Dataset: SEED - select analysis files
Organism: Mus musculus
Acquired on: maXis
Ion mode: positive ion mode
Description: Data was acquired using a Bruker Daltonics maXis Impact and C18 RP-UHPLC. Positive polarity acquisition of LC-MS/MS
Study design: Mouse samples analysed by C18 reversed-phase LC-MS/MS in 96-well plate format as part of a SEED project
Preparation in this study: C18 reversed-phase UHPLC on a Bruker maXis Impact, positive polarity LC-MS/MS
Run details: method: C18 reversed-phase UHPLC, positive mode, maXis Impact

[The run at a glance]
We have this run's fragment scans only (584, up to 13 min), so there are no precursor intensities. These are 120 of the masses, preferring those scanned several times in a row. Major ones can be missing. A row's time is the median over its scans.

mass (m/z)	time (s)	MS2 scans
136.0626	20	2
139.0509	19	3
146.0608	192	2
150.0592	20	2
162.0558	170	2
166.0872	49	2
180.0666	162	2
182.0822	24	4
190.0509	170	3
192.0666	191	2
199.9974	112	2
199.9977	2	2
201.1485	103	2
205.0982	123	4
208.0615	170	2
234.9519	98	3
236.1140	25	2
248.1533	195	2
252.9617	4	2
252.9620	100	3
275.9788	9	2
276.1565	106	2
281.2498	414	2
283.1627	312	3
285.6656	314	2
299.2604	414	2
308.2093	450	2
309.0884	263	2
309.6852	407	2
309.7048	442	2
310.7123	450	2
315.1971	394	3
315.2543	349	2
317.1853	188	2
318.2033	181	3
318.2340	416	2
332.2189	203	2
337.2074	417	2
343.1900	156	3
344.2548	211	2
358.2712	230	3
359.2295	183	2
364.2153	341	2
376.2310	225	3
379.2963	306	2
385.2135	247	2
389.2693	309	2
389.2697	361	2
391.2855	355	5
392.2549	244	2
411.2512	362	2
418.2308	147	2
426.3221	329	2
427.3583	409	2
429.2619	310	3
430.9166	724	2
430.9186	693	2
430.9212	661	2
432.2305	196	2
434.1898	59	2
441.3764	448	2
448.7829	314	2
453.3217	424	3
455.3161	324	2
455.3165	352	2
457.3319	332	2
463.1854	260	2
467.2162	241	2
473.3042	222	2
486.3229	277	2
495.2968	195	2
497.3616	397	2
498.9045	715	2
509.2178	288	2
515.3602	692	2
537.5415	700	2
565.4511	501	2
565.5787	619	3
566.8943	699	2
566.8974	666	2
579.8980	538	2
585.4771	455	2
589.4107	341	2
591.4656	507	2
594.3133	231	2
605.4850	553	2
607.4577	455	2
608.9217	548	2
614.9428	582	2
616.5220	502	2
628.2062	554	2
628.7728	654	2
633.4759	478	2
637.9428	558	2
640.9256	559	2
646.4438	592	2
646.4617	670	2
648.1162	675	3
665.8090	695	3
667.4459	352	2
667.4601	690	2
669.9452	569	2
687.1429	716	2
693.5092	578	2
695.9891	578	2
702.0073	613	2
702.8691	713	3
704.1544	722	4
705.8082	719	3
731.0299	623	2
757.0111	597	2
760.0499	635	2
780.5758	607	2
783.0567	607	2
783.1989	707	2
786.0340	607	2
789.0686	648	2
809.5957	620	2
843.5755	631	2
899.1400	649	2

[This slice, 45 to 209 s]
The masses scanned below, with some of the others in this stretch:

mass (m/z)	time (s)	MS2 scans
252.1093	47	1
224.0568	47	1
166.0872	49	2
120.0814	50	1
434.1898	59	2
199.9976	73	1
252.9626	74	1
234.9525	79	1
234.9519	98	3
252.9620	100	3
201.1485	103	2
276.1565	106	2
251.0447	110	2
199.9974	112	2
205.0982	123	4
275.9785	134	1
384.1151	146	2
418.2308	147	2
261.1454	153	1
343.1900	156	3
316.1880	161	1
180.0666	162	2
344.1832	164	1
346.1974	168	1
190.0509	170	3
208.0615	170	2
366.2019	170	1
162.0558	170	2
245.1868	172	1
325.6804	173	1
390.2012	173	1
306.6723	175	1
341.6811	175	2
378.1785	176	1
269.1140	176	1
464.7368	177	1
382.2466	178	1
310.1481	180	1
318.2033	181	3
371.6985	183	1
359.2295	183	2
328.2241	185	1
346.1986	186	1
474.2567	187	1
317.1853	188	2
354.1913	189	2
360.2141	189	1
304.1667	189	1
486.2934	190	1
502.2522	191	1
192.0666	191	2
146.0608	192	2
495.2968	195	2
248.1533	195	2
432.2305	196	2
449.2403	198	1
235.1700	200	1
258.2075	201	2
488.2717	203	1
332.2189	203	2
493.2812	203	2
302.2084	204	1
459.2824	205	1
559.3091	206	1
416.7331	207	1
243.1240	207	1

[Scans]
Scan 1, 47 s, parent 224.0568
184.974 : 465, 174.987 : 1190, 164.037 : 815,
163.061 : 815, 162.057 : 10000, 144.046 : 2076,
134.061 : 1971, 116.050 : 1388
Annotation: C10H10NO5+; most likely C10H9NO5 as [M+H]+. No structure assigned. Confidence 0.87.
Peak assignments: 162.057 C9H8NO2+ (loss of CH2O3); 144.046 C9H6NO+ (loss of CH4O4); 134.061 C8H8NO+ (loss of C2H2O4); 116.050 C8H6N+
Possible structures for C10H9NO5 [M+H]+ (probability): 2,3-dihydro-3,5-dihydroxy-2-oxo-3-indoleacetic acid, O=C(O)CC1(O)C(=O)Nc2ccc(O)cc21: 45%; other: 55%

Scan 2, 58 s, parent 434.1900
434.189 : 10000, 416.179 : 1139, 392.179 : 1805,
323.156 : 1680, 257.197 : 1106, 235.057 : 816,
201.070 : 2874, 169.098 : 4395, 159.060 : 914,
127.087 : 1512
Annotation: C17H32N5O4S2+; most likely C17H31N5O4S2 as [M+H]+. No structure assigned. A better scan would help confirm this. Confidence 0.81.
Peak assignments: 434.189 precursor; 416.179 C17H30N5O3S2+ (loss of H2O); 392.179 C15H30N5O3S2+ (loss of C2H2O); 257.197 C12H25N4O2+; 169.098 C8H13N2O2+; 159.060 C6H11N2OS+; 127.087 C6H11N2O+

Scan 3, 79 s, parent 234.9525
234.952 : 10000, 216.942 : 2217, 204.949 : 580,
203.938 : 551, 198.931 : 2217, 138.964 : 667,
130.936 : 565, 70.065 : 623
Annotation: Reads as inorganic or metal-containing ion. A better scan would help confirm this. Confidence 0.78.

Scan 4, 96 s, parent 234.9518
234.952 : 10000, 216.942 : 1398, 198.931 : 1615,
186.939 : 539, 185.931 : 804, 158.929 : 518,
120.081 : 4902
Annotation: Reads as inorganic or metal-containing ion. A better scan would help confirm this. Confidence 0.78.

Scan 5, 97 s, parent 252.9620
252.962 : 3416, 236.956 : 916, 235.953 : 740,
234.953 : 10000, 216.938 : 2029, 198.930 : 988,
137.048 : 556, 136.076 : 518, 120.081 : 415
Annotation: Reads as inorganic or metal-containing ion. Confidence 0.80.

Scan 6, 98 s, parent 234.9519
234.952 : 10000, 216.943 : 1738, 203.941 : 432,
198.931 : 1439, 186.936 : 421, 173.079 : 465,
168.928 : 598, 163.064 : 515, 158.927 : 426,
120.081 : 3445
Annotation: Reads as inorganic or metal-containing ion. Confidence 0.80.

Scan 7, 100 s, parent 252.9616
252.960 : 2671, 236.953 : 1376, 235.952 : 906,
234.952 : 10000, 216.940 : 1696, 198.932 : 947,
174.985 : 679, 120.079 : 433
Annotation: Reads as inorganic or metal-containing ion. Confidence 0.80.

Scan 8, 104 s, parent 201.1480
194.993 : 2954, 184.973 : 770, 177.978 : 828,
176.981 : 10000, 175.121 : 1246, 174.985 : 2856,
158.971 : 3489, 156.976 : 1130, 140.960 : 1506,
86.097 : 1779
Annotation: No confident match or formula.

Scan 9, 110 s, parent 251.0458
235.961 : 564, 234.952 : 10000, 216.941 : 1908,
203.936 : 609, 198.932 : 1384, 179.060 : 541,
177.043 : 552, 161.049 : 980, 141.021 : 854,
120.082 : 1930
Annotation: Reads as inorganic or metal-containing ion. Confidence 0.80.

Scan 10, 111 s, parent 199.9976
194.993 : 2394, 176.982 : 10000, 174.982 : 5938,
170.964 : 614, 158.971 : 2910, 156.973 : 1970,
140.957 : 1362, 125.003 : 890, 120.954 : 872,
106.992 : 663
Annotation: Reads as inorganic or metal-containing ion. Confidence 0.80.

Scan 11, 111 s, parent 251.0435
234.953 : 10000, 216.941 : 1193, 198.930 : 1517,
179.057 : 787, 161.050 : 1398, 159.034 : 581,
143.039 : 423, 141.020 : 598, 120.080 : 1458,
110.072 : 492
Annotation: Reads as inorganic or metal-containing ion. Confidence 0.80.

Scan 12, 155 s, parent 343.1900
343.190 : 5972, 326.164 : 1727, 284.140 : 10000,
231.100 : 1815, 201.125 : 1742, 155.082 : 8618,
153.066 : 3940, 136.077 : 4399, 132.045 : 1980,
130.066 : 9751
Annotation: Ion formula probably C17H23N6O2+. A better scan would help confirm this. Confidence 0.69.
Peak assignments: 343.190 precursor; 326.164 C17H20N5O2+ (loss of NH3); 284.140 C16H18N3O2+ (loss of CH5N3); 231.100 C10H11N6O+; 155.082 C7H11N2O2+; 153.066 C7H9N2O2+; 136.077 C8H10NO+; 132.045 C8H6NO+; 130.066 C9H8N+
Possible structures for C17H22N6O2 [M+H]+ (probability): NC(N)=NCCCC1NC(=O)C(Cc2c[nH]c3ccccc23)NC1=O: 11%; other: 89%

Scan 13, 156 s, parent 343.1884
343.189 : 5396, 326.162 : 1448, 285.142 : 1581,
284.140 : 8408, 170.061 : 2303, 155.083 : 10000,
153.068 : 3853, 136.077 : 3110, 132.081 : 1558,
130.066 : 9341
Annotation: Ion formula probably C17H23N6O2+. Confidence 0.71.
Peak assignments: 343.189 precursor; 326.162 C17H20N5O2+ (loss of NH3); 284.140 C16H18N3O2+ (loss of CH5N3); 170.061 C11H8NO+; 155.083 C7H11N2O2+; 153.068 C7H9N2O2+; 136.077 C8H10NO+; 132.081 C9H10N+; 130.066 C9H8N+
Possible structures for C17H22N6O2 [M+H]+ (probability): NC(N)=NCCCC1NC(=O)C(Cc2c[nH]c3ccccc23)NC1=O: 18%; other: 82%

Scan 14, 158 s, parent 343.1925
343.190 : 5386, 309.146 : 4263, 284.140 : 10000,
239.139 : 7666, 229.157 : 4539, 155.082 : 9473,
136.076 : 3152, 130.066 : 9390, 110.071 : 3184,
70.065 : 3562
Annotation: Ion formula probably C17H23N6O2+. A better scan would help confirm this. Confidence 0.65.
Peak assignments: 343.190 precursor; 309.146 C16H17N6O+; 284.140 C16H18N3O2+ (loss of CH5N3); 155.082 C7H11N2O2+; 136.076 C8H10NO+; 130.066 C9H8N+; 110.071 C5H8N3+; 70.065 C4H8N+
Possible structures for C17H22N6O2 [M+H]+ (probability): NC(N)=NCCCC1NC(=O)C(Cc2c[nH]c3ccccc23)NC1=O: 11%; other: 89%

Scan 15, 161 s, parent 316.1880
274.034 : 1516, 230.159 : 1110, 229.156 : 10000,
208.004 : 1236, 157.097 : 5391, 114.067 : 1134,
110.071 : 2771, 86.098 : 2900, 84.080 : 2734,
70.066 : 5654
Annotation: C14H26N3O5+; most likely C14H25N3O5 as [M+H]+. No structure assigned. Confidence 0.78.
Peak assignments: 229.156 C11H21N2O3+ (loss of C3H5NO2); 157.097 C7H13N2O2+; 114.067 C4H8N3O+; 110.071 C5H8N3+; 86.098 C5H12N+; 84.080 C5H10N+; 70.066 C4H8N+
Possible structures for C14H25N3O5 [M+H]+ (probability): Ser-Pro-Ile, CCC(C)C(NC(=O)C1CCCN1C(=O)C(N)CO)C(=O)O: 40%; Ser-Pro-Leu, CC(C)CC(NC(=O)C1CCCN1C(=O)C(N)CO)C(=O)O: 10%; other: 50%

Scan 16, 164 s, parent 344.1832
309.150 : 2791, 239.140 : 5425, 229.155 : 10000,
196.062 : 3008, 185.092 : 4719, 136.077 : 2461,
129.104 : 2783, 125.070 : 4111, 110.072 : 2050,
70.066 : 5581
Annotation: [M+H]+ of C15H25N3O6; a weak lead is Asp-Pro-Ile, CCC(C)C(NC(=O)C1CCCN1C(=O)C(N)CC(=O)O)C(=O)O or something close to it. Confidence 0.50.
Peak assignments: 239.140 C12H19N2O3+; 229.155 C11H21N2O3+; 196.062 C9H10NO4+; 185.092 C8H13N2O3+; 136.077 C8H10NO+; 129.104 C6H13N2O+; 125.070 C6H9N2O+; 110.072 C5H8N3+; 70.066 C4H8N+
Possible structures for C15H25N3O6 [M+H]+ (probability): Asp-Pro-Ile, CCC(C)C(NC(=O)C1CCCN1C(=O)C(N)CC(=O)O)C(=O)O: 16%; Asp-Pro-Leu, CC(C)CC(NC(=O)C1CCCN1C(=O)C(N)CC(=O)O)C(=O)O: 12%; other: 72%

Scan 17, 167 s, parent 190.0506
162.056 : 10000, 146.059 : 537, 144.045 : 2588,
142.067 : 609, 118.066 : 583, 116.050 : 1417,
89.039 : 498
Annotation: [M+H]+ of C10H7NO3, probably Kynurenic acid, O=C(O)c1cc(=O)c2ccccc2[nH]1. Confidence 0.78. Class: Quinolines and derivatives.
Peak assignments: 162.056 C9H8NO2+ (loss of CO); 146.059 C9H8NO+ (loss of CO2); 144.045 C9H6NO+ (loss of CH2O2); 118.066 C8H8N+ (loss of C2O3); 116.050 C8H6N+ (loss of C2H2O3); 89.039 C7H5+
Possible structures for C10H7NO3 [M+H]+ (probability): Kynurenic acid, O=C(O)c1cc(=O)c2ccccc2[nH]1: 78%; 8-hydroxy-2-quinolinecarboxylic acid, O=C(O)c1ccc2cccc(O)c2n1: 5%; other: 17%

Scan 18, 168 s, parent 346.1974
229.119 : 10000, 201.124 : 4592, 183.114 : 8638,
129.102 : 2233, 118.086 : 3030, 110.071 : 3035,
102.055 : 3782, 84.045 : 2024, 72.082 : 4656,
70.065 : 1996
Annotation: [M+H]+ of C15H27N3O6; a weak lead is Glu-Val-Val, CC(C)C(NC(=O)C(NC(=O)C(N)CCC(=O)O)C(C)C)C(=O)O or something close to it. Confidence 0.51.
Peak assignments: 229.119 C10H17N2O4+; 201.124 C9H17N2O3+; 183.114 C9H15N2O2+; 129.102 C6H13N2O+; 118.086 C5H12NO2+; 110.071 C5H8N3+; 102.055 C4H8NO2+; 84.045 C4H6NO+; 72.082 C4H10N+; 70.065 C4H8N+
Possible structures for C15H27N3O6 [M+H]+ (probability): Glu-Val-Val, CC(C)C(NC(=O)C(NC(=O)C(N)CCC(=O)O)C(C)C)C(=O)O: 37%; other: 63%

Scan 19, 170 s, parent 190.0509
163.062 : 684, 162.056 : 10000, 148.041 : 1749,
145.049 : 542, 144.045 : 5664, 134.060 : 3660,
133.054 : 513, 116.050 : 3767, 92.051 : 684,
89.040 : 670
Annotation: Reads as metal adduct ion. Confidence 0.68.

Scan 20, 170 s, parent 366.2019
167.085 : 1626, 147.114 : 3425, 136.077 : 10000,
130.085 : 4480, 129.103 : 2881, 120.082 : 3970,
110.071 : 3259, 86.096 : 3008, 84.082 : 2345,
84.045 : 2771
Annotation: C18H28N3O5+; most likely C18H27N3O5 as [M+H]+. No structure assigned. Confidence 0.73.
Peak assignments: 147.114 C6H15N2O2+; 136.077 C8H10NO+; 129.103 C6H13N2O+; 120.082 C8H10N+; 110.071 C5H8N3+; 86.096 C5H12N+; 84.082 C5H10N+; 84.045 C4H6NO+

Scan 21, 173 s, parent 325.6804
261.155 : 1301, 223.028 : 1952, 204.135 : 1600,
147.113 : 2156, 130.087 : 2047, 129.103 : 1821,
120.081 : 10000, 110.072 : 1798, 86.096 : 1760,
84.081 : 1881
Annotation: By mass alone: 120.081 C8H10N+, 86.096 C5H12N+, 84.081 C5H10N+. Commonly read as 120.081 (phenylalanine immonium), 86.096 (leucine or isoleucine immonium), 84.081 (lysine or pipecolate immonium), though other structures fit.

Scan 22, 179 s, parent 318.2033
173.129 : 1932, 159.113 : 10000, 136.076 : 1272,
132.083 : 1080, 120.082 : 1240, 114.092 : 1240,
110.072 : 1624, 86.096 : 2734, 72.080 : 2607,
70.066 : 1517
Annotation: C14H28N3O5+; most likely C14H27N3O5 as [M+H]+. No structure assigned. A better scan would help confirm this. Confidence 0.92.
Peak assignments: 173.129 C8H17N2O2+; 159.113 C7H15N2O2+; 136.076 C8H10NO+; 132.083 C9H10N+; 120.082 C8H10N+; 114.092 C6H12NO+; 110.072 C5H8N3+; 86.096 C5H12N+; 72.080 C4H10N+; 70.066 C4H8N+
Possible structures for C14H27N3O5 [M+H]+ (probability): Ser-Val-Leu, CC(C)CC(NC(=O)C(NC(=O)C(N)CO)C(C)C)C(=O)O: 7%; Ser-Val-Ile, CCC(C)C(NC(=O)C(NC(=O)C(N)CO)C(C)C)C(=O)O: 5%; Ser-Leu-Val, CC(C)CC(NC(=O)C(N)CO)C(=O)NC(C(=O)O)C(C)C: 3%; other: 85%

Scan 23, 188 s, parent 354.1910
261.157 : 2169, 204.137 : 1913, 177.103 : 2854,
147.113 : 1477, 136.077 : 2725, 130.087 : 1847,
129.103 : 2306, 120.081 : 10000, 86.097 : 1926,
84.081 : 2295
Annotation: By mass alone: 120.081 C8H10N+, 86.097 C5H12N+, 84.081 C5H10N+. Commonly read as 120.081 (phenylalanine immonium), 86.097 (leucine or isoleucine immonium), 84.081 (lysine or pipecolate immonium), though other structures fit.

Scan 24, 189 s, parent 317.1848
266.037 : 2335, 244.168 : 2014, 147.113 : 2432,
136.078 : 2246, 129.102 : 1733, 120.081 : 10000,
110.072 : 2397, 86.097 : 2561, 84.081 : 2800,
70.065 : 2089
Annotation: By mass alone: 86.097 C5H12N+, 84.081 C5H10N+, 70.065 C4H8N+. Commonly read as 86.097 (leucine or isoleucine immonium), 84.081 (lysine or pipecolate immonium), 70.065 (proline immonium), though other structures fit.

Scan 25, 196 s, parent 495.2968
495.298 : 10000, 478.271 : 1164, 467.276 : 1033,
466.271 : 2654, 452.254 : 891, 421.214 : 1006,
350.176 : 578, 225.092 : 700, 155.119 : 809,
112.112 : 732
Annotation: C28H39N4O4+; most likely C28H38N4O4 as [M+H]+. No structure assigned. Confidence 0.75. Class: Macrolactams.
Peak assignments: 495.298 precursor; 478.271 C28H36N3O4+ (loss of NH3); 466.271 C27H36N3O4+ (loss of CH3N); 452.254 C26H34N3O4+ (loss of C2H5N); 421.214 C25H29N2O4+ (loss of C3H10N2); 350.176 C22H24NO3+; 225.092 C15H13O2+; 155.119 C8H15N2O+; 112.112 C7H14N+
Possible structures for C28H38N4O4 [M+H]+ (probability): O=C1CC2NCCCNCCCCN(CCCN1)C(=O)CCc1ccc(O)c(c1)Oc1ccc2cc1 (in silico): 17%; other: 83%

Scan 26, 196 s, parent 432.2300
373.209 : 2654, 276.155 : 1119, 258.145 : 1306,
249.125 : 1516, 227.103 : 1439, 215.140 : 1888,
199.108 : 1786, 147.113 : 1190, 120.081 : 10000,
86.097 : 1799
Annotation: By mass alone: 120.081 C8H10N+, 86.097 C5H12N+. Commonly read as 120.081 (phenylalanine immonium), 86.097 (leucine or isoleucine immonium), though other structures fit.

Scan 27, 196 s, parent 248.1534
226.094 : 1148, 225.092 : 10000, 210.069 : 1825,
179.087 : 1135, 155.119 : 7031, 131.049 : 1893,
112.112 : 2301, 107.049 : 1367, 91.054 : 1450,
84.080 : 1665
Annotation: By mass alone: 112.112 C7H14N+, 84.080 C5H10N+. Commonly read as 84.080 (lysine or pipecolate immonium), though other structures fit.

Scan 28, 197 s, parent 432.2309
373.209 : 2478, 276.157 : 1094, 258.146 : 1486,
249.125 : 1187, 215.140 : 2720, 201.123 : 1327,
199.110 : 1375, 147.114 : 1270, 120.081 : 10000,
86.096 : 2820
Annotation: By mass alone: 120.081 C8H10N+, 86.096 C5H12N+. Commonly read as 120.081 (phenylalanine immonium), 86.096 (leucine or isoleucine immonium), though other structures fit.

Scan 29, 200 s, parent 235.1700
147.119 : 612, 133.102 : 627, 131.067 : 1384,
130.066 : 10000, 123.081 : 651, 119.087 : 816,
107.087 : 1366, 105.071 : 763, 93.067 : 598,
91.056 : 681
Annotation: By mass alone: 133.102 C10H13+, 119.087 C9H11+, 107.087 C8H11+, 105.071 C8H9+, 91.056 C7H7+.

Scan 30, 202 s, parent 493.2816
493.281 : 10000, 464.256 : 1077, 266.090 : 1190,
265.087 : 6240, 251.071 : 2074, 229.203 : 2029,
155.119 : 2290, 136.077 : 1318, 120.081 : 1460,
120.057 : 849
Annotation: C28H37N4O4+; most likely C28H36N4O4 as [M+H]+. No structure assigned. Confidence 0.89.
Peak assignments: 493.281 precursor; 464.256 C27H34N3O4+ (loss of CH3N); 265.087 C17H13O3+; 251.071 C16H11O3+; 229.203 C11H25N4O+; 155.119 C8H15N2O+; 136.077 C8H10NO+; 120.081 C8H10N+; 120.057 C6H6N3+
Possible structures for C28H36N4O4 [M+H]+ (probability): O=C1C2c3cc(ccc3OC2c2ccc(O)cc2)C2CC(O)=NCCCN1CCCCNCCCN2: 27%; O=C1CC2NCCCNCCCCN(CCCN1)C(=O)C=Cc1ccc(O)c(c1)Oc1ccc2cc1: 15%; O=C1CC2NCCCNCCCCN(CCCN1)C(=O)C1c3c(cccc32)OC1c1ccc(O)cc1: 14%; other: 44%

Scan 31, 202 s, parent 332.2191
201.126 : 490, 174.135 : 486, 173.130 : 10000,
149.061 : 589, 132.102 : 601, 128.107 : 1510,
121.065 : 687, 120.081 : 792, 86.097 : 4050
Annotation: C15H30N3O5+; most likely C15H29N3O5 as [M+H]+. No structure assigned. Confidence 0.95. Class: Carboxylic acids and derivatives.
Peak assignments: 173.130 C8H17N2O2+; 149.061 C9H9O2+; 132.102 C6H14NO2+; 128.107 C7H14NO+; 121.065 C8H9O+; 120.081 C8H10N+; 86.097 C5H12N+
Possible structures for C15H29N3O5 [M+H]+ (probability): Ser-Ile-Ile, CCC(C)C(NC(=O)C(NC(=O)C(N)CO)C(C)CC)C(=O)O: 16%; Ser-Ile-Leu, CCC(C)C(NC(=O)C(N)CO)C(=O)NC(CC(C)C)C(=O)O: 10%; Ser-Leu-Leu, CC(C)CC(NC(=O)C(CC(C)C)NC(=O)C(N)CO)C(=O)O: 4%; Ser-Leu-Ile, CCC(C)C(NC(=O)C(CC(C)C)NC(=O)C(N)CO)C(=O)O: 4%; other: 66%

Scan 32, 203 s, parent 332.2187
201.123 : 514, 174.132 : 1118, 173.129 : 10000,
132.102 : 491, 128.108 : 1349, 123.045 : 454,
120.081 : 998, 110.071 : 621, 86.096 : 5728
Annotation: C15H30N3O5+; most likely C15H29N3O5 as [M+H]+. No structure assigned. Confidence 0.95. Class: Carboxylic acids and derivatives.
Peak assignments: 201.123 C9H17N2O3+; 173.129 C8H17N2O2+; 132.102 C6H14NO2+; 128.108 C7H14NO+; 123.045 C7H7O2+; 120.081 C8H10N+; 110.071 C5H8N3+; 86.096 C5H12N+
Possible structures for C15H29N3O5 [M+H]+ (probability): Ser-Ile-Ile, CCC(C)C(NC(=O)C(NC(=O)C(N)CO)C(C)CC)C(=O)O: 16%; Ser-Ile-Leu, CCC(C)C(NC(=O)C(N)CO)C(=O)NC(CC(C)C)C(=O)O: 10%; Ser-Leu-Leu, CC(C)CC(NC(=O)C(CC(C)C)NC(=O)C(N)CO)C(=O)O: 4%; Ser-Leu-Ile, CCC(C)C(NC(=O)C(CC(C)C)NC(=O)C(N)CO)C(=O)O: 4%; other: 66%

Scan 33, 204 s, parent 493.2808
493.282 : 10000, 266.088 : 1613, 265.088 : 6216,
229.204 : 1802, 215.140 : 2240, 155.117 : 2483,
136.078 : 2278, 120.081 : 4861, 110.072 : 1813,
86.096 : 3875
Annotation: C28H37N4O4+; most likely C28H36N4O4 as [M+H]+. No structure assigned. A better scan would help confirm this. Confidence 0.83.
Peak assignments: 493.282 precursor; 265.088 C17H13O3+; 229.204 C11H25N4O+; 215.140 C10H19N2O3+; 155.117 C8H15N2O+; 120.081 C8H10N+; 110.072 C5H8N3+; 86.096 C5H12N+
Possible structures for C28H36N4O4 [M+H]+ (probability): O=C1C2c3cc(ccc3OC2c2ccc(O)cc2)C2CC(O)=NCCCN1CCCCNCCCN2: 28%; O=C1CC2NCCCNCCCCN(CCCN1)C(=O)C=Cc1ccc(O)c(c1)Oc1ccc2cc1: 10%; O=C1CC2NCCCNCCCCN(CCCN1)C(=O)C1c3c(cccc32)OC1c1ccc(O)cc1: 9%; O=C1CC2NCCCCNCCCN(CCCN1)C(=O)C1c3cc2ccc3OC1c1ccc(O)cc1: 5%; other: 48%

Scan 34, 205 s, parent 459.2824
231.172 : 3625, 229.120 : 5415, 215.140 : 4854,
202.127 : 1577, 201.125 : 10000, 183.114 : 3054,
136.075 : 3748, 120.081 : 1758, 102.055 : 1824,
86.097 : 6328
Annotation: C21H39N4O7+; most likely C21H38N4O7 as [M+H]+. No structure assigned. Confidence 0.87.
Peak assignments: 231.172 C11H23N2O3+; 229.120 C10H17N2O4+; 215.140 C10H19N2O3+; 201.125 C9H17N2O3+; 183.114 C9H15N2O2+; 120.081 C8H10N+; 102.055 C4H8NO2+; 86.097 C5H12N+

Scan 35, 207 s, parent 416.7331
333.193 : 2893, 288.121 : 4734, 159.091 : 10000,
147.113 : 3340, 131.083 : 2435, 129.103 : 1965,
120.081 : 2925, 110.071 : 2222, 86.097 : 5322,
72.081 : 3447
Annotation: By mass alone: 147.113 C6H15N2O2+, 86.097 C5H12N+, 72.081 C4H10N+. Commonly read as 86.097 (leucine or isoleucine immonium), though other structures fit.

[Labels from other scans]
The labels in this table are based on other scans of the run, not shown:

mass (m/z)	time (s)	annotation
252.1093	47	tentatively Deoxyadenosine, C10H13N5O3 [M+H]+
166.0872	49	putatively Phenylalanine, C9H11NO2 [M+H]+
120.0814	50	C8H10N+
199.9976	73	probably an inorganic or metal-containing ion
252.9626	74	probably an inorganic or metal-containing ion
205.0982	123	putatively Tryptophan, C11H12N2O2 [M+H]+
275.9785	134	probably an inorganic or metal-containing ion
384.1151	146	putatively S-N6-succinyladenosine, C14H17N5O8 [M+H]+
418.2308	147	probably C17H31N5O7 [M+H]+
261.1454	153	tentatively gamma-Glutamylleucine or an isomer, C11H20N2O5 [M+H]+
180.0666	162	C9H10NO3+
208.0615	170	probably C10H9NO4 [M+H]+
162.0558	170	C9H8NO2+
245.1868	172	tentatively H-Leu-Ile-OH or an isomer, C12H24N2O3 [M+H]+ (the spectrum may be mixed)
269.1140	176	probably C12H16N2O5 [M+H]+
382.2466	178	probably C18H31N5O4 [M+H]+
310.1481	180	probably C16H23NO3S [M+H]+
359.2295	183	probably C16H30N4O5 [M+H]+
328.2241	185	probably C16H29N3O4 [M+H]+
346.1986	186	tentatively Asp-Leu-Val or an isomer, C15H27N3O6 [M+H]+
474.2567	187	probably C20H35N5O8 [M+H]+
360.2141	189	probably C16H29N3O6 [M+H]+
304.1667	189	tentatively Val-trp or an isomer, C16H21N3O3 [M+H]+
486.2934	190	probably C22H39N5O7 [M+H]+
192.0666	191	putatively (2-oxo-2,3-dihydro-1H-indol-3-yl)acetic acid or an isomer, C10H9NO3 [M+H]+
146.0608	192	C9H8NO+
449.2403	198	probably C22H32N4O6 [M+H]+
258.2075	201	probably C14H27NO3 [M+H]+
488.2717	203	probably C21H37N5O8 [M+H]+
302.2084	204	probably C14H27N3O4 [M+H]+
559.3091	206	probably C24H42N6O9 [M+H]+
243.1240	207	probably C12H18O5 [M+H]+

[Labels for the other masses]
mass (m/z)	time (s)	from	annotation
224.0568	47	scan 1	probably C10H9NO5 [M+H]+
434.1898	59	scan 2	probably C17H31N5O4S2 [M+H]+
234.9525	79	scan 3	probably an inorganic or metal-containing ion
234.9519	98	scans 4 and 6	probably an inorganic or metal-containing ion
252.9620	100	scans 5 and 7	probably an inorganic or metal-containing ion
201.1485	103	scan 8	unassigned
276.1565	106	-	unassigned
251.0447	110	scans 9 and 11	probably an inorganic or metal-containing ion
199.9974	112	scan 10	probably an inorganic or metal-containing ion
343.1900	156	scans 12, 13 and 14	tentatively C17H23N6O2+
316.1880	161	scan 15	probably C14H25N3O5 [M+H]+
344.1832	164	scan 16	tentatively Asp-Pro-Ile or an isomer, C15H25N3O6 [M+H]+
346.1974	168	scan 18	tentatively Glu-Val-Val or an isomer, C15H27N3O6 [M+H]+
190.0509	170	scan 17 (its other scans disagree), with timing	likely Kynurenic acid, C10H7NO3 [M+H]+, though it may just be [M+H-H2O]+ of the molecule that gives 208.0615 (C10H9NO4)
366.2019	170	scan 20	probably C18H27N3O5 [M+H]+
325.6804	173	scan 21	unassigned
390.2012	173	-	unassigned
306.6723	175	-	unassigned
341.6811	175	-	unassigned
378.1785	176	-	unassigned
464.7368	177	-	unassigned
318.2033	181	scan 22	probably C14H27N3O5 [M+H]+
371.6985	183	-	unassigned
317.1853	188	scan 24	unassigned
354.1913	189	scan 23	unassigned
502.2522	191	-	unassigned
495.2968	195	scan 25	probably C28H38N4O4 [M+H]+
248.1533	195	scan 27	unassigned
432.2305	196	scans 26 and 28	unassigned
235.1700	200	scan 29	unassigned
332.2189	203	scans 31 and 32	probably C15H29N3O5 [M+H]+
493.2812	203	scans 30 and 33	probably C28H36N4O4 [M+H]+
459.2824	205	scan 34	probably C21H38N4O7 [M+H]+
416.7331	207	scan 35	unassigned